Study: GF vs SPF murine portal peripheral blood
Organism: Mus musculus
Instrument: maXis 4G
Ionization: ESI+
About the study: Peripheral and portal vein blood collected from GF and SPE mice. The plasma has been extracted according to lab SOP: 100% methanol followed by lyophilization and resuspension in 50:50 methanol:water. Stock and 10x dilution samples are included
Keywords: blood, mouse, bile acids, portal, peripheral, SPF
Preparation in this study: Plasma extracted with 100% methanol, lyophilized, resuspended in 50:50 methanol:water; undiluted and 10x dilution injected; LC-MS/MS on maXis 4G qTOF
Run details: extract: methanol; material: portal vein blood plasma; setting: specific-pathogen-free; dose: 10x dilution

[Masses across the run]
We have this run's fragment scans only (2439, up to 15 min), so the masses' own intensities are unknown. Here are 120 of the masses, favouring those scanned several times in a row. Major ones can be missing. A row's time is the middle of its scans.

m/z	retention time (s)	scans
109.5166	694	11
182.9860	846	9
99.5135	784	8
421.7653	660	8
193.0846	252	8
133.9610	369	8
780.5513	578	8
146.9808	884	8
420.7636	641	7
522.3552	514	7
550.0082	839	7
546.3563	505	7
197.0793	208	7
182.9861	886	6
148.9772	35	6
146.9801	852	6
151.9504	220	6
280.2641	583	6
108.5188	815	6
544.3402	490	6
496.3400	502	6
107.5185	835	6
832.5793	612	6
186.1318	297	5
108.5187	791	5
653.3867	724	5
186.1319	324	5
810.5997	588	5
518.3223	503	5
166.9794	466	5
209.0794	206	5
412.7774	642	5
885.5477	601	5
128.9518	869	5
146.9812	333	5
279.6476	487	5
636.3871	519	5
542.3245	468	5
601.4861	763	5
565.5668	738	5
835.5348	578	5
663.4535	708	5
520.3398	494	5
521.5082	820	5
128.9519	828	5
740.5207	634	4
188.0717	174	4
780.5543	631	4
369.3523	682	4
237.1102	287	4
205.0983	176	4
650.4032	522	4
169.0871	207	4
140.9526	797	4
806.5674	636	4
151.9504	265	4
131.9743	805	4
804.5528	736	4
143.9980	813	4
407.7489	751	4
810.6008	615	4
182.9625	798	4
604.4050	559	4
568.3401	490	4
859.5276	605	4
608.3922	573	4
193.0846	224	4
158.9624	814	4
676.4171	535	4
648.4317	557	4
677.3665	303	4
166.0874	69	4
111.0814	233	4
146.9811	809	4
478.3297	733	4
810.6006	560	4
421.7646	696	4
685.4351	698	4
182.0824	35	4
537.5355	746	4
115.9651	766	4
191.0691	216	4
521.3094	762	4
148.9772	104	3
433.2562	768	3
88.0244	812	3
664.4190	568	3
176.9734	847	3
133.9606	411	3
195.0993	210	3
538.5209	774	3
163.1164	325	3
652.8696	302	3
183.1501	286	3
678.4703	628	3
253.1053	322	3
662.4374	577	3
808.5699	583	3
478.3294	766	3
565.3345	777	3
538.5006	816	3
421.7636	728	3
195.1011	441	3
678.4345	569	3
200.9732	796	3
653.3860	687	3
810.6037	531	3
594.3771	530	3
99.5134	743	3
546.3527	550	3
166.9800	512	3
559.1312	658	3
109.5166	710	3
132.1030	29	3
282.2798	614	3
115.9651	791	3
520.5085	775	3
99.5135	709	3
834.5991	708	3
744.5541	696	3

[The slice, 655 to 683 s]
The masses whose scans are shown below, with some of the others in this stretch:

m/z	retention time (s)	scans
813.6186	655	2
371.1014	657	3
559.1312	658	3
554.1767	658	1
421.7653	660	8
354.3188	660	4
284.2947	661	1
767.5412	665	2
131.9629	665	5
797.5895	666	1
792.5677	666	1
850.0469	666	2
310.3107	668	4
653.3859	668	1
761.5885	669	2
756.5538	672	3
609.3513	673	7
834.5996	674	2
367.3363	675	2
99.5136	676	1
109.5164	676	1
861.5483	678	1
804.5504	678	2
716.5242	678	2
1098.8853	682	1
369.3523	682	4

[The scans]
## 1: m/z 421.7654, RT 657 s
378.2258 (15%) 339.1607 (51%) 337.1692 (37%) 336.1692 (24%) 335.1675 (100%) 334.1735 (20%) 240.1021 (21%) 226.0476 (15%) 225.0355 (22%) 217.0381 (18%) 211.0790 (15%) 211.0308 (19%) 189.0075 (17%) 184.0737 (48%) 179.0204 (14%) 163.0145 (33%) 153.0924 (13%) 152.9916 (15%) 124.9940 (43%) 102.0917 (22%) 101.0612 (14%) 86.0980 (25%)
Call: Formula: undetermined. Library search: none.

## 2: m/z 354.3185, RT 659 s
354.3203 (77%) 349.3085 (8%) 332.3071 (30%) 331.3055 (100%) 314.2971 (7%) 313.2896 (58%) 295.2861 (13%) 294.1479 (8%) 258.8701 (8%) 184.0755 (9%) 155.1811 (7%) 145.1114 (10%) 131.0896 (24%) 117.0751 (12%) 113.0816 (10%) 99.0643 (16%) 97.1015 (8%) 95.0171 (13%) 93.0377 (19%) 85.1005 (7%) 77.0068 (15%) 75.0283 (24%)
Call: Formula: undetermined. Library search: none.

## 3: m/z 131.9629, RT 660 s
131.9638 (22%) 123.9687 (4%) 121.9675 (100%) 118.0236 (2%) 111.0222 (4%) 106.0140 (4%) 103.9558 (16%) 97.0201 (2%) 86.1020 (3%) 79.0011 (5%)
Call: Reads as inorganic or metal-containing ion. Confidence 0.80.

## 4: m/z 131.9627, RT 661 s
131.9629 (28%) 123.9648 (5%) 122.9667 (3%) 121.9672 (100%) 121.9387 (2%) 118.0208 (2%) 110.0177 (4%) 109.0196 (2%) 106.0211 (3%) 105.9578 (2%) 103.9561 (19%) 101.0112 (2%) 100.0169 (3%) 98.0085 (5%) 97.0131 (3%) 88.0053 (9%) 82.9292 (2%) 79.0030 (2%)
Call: Reads as inorganic or metal-containing ion. Confidence 0.80.

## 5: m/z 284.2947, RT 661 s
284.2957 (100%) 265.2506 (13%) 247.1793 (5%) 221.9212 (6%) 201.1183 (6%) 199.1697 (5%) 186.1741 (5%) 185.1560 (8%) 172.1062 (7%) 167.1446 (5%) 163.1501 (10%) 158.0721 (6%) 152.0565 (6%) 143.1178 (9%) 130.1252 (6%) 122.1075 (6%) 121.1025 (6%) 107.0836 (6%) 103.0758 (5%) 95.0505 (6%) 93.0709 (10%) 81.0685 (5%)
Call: Ion formula probably C18H38NO+.

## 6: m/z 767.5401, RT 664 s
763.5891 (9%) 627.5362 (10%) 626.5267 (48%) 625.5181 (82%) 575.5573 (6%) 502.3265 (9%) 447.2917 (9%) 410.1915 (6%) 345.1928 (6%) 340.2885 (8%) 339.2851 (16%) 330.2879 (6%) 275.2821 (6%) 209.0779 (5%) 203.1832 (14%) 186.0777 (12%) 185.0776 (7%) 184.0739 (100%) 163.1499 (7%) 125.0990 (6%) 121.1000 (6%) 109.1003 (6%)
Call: Ion formula probably C43H77NO8P+. Confidence 0.88. Likely class: Glycerophospholipids. What was isolated is the M+1 isotope of that ion.

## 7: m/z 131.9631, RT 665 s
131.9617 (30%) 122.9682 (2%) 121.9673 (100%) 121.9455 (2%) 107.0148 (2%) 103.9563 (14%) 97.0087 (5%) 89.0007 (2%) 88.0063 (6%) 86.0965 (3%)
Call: Reads as inorganic or metal-containing ion. Confidence 0.80.

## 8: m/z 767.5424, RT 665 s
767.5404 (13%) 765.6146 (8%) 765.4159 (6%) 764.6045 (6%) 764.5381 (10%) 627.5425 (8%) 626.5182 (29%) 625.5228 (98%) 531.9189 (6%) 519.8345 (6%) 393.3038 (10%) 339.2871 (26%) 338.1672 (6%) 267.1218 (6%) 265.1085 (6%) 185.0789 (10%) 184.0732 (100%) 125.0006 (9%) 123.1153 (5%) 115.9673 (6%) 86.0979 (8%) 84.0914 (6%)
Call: The ion is C43H77NO8P+. What was isolated is the M+1 isotope of that ion. Confidence 0.92.

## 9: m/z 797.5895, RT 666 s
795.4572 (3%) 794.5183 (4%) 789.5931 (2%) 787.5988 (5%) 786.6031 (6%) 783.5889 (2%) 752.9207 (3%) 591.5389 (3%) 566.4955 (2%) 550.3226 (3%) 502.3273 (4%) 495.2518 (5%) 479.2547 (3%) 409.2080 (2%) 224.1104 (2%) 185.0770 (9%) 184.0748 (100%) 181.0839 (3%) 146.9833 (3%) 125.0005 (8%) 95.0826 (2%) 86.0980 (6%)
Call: Ion formula probably C45H83NO8P+.

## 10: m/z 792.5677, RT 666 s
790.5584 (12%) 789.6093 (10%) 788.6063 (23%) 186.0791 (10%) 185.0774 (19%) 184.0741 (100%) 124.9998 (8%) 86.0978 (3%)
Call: A weak lead: PC 34:2;O2, C42H80NO10P, [M+H]+. What was isolated is the M+2 isotope of that ion. Confidence 0.67.

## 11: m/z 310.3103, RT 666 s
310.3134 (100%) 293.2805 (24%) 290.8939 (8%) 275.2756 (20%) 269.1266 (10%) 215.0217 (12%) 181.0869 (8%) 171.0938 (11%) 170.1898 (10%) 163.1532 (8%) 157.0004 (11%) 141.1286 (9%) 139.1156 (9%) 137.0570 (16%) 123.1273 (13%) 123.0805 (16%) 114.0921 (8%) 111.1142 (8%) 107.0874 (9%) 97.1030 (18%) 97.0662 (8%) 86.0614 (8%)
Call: Ion formula probably C20H40NO+.

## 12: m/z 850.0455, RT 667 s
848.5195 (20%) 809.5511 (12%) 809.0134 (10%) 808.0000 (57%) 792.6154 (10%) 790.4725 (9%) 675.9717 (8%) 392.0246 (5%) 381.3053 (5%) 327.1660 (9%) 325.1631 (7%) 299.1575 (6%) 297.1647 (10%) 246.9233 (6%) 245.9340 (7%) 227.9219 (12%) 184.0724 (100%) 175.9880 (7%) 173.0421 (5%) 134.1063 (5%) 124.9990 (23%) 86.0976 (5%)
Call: Neutral losses: C3H6 to 808.0000. Formula: undetermined. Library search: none.

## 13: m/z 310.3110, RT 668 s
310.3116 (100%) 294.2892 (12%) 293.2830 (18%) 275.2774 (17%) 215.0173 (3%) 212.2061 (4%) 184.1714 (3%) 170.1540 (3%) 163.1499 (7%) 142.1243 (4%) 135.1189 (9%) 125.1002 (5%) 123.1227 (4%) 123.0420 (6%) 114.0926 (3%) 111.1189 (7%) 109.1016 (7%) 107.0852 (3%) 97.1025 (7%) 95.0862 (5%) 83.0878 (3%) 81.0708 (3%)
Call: Ion formula probably C20H40NO+.

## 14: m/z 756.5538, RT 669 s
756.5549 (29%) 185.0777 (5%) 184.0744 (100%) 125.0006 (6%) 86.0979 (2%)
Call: Ion C42H79NO8P+, likely [M+H]+ of C42H78NO8P; structure open. Confidence 0.98. Likely class: Glycerophospholipids.
Peak formulas, by exact mass: 125.0006 C2H6O4P+; 184.0744 C5H15NO4P+; 756.5549 C42H79NO8P+ (precursor)

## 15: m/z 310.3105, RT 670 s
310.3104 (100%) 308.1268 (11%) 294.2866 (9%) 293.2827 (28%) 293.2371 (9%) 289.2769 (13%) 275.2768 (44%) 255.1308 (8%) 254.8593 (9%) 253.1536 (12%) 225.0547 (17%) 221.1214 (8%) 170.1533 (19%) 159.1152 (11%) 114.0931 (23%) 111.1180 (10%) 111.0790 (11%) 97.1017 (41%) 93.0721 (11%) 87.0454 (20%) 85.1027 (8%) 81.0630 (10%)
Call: Ion formula probably C20H40NO+.

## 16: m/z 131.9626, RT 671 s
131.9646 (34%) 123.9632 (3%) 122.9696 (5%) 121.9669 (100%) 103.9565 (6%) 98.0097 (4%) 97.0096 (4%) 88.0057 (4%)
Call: Reads as inorganic or metal-containing ion. Confidence 0.80.

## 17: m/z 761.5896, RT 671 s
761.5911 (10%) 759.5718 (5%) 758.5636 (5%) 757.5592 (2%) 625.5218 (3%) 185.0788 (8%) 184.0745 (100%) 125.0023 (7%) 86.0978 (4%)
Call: Probably PC 34:1, C42H82NO8P, as [M+H]+. What was isolated is the M+1 isotope of that ion. Confidence 0.85.

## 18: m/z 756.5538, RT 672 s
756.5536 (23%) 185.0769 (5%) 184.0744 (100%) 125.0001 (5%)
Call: [M+H]+ of PC 34:3, C42H78NO8P (rule-based lipid annotation).
Peak formulas, by exact mass: 125.0001 C2H6O4P+; 184.0744 C5H15NO4P+; 756.5536 C42H79NO8P+ (precursor)

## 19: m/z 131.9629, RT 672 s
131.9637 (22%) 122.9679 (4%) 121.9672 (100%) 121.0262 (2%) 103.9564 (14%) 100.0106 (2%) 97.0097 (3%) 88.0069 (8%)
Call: Reads as inorganic or metal-containing ion. Confidence 0.80.

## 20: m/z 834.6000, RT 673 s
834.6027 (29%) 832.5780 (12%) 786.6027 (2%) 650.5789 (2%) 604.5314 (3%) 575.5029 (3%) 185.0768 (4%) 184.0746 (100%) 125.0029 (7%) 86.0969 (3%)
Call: Fragments are those of a phosphatidylcholine. Mass fits PC 40:6, C48H84NO8P, as [M+H]+. Sum composition; the individual chains are not resolved.
Peak formulas, by exact mass: 184.0746 C5H15NO4P+; 834.6027 C48H85NO8P+ (precursor)

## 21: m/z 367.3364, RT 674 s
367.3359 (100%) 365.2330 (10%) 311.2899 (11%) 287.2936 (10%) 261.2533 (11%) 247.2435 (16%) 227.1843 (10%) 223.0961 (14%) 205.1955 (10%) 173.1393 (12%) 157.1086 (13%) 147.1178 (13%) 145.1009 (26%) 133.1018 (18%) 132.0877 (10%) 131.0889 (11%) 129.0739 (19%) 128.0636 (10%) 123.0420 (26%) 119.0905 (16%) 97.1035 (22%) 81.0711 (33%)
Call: Ion formula probably C27H43+.

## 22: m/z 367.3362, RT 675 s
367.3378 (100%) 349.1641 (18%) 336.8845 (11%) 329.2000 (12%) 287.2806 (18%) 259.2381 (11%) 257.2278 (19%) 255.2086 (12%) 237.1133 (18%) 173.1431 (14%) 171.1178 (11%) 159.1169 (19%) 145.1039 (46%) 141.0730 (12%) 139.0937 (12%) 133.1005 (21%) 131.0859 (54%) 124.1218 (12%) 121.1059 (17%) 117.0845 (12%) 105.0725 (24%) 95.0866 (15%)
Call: Ion formula probably C27H43+.

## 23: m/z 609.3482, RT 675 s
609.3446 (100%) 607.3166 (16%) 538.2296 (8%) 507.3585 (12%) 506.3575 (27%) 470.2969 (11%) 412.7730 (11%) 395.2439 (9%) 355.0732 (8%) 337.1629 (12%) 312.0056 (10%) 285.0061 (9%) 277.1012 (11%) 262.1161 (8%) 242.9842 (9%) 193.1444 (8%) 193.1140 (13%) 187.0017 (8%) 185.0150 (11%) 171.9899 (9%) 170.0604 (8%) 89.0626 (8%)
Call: Formula: undetermined. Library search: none.

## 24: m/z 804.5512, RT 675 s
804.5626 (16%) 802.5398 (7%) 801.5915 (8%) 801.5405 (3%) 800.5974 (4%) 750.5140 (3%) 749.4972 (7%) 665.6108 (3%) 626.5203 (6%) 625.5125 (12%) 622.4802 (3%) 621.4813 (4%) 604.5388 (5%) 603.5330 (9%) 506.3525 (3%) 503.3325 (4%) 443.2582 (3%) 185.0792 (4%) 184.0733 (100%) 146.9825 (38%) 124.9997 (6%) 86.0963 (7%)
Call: Probably PC 38:7, C46H78NO8P, as [M+H]+. This scan alone may not settle the call. Confidence 0.83.
Peak formulas, by exact mass: 86.0963 C5H12N+; 124.9997 C2H6O4P+; 184.0733 C5H15NO4P+; 503.3325 C30H48O4P+; 626.5203 C40H68NO4+ (loss of C6H11O4P); 804.5626 C46H79NO8P+ (precursor)

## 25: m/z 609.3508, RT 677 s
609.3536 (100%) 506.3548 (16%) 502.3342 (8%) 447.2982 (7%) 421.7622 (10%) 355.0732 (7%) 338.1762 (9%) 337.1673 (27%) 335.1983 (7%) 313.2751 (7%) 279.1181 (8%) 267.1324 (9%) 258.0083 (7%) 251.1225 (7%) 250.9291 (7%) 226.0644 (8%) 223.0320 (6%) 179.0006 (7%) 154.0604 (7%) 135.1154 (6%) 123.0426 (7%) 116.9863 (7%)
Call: Neutral losses: C6H10O5 to 447.2982. Formula: undetermined. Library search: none.

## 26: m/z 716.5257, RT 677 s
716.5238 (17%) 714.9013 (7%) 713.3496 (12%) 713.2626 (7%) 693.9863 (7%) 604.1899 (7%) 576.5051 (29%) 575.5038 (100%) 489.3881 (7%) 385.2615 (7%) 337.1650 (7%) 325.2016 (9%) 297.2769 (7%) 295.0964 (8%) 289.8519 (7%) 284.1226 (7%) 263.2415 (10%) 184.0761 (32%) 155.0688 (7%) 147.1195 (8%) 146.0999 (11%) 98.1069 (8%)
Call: Ion formula probably C39H75NO8P+. Confidence 0.86. Likely class: Glycerophospholipids.
Peak formulas, by exact mass: 184.0761 C12H10NO+; 325.2016 C18H29O5+; 575.5038 C37H67O4+ (loss of C2H8NO4P); 716.5238 C39H75NO8P+ (precursor)

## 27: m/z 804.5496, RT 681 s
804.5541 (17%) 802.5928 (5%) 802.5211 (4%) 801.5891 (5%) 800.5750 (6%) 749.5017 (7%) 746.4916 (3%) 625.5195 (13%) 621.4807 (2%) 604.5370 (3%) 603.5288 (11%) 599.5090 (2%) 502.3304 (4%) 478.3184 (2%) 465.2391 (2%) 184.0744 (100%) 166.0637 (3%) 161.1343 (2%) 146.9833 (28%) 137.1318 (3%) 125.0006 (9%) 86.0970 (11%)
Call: A weak lead: PC 38:7, C46H78NO8P, [M+H]+. This scan alone may not settle the call. Confidence 0.65.
Peak formulas, by exact mass: 86.0970 C5H12N+; 125.0006 C2H6O4P+; 184.0744 C5H15NO4P+; 804.5541 C46H79NO8P+ (precursor)

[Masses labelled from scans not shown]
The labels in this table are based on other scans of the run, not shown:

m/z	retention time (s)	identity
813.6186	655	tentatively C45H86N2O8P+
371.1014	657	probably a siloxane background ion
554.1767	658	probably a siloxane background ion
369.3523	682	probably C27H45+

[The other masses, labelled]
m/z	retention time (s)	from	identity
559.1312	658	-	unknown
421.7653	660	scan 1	unknown
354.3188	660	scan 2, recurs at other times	unknown (perhaps background, or a peak's tail)
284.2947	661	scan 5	tentatively C18H38NO+
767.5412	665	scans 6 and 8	perhaps an isotope peak of C43H77NO8P+
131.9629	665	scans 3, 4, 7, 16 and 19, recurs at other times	probably an inorganic or metal-containing ion (perhaps background, or a peak's tail)
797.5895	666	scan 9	perhaps an isotope peak of C45H83NO8P+
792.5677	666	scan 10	perhaps an isotope peak of C42H81NO10P+
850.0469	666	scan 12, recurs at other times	unknown (perhaps background, or a peak's tail)
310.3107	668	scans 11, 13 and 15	tentatively C20H40NO+
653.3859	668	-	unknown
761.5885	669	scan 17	perhaps an isotope peak of C42H83NO8P+
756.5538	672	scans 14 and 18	PC 34:3, C42H78NO8P [M+H]+
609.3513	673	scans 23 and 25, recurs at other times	unknown (perhaps background, or a peak's tail)
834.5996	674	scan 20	PC 40:6, C48H84NO8P [M+H]+
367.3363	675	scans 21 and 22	tentatively C27H43+
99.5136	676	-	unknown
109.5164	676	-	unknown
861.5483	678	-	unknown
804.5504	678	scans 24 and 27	likely PC 38:7, C46H78NO8P [M+H]+
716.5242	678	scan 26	tentatively C39H75NO8P+
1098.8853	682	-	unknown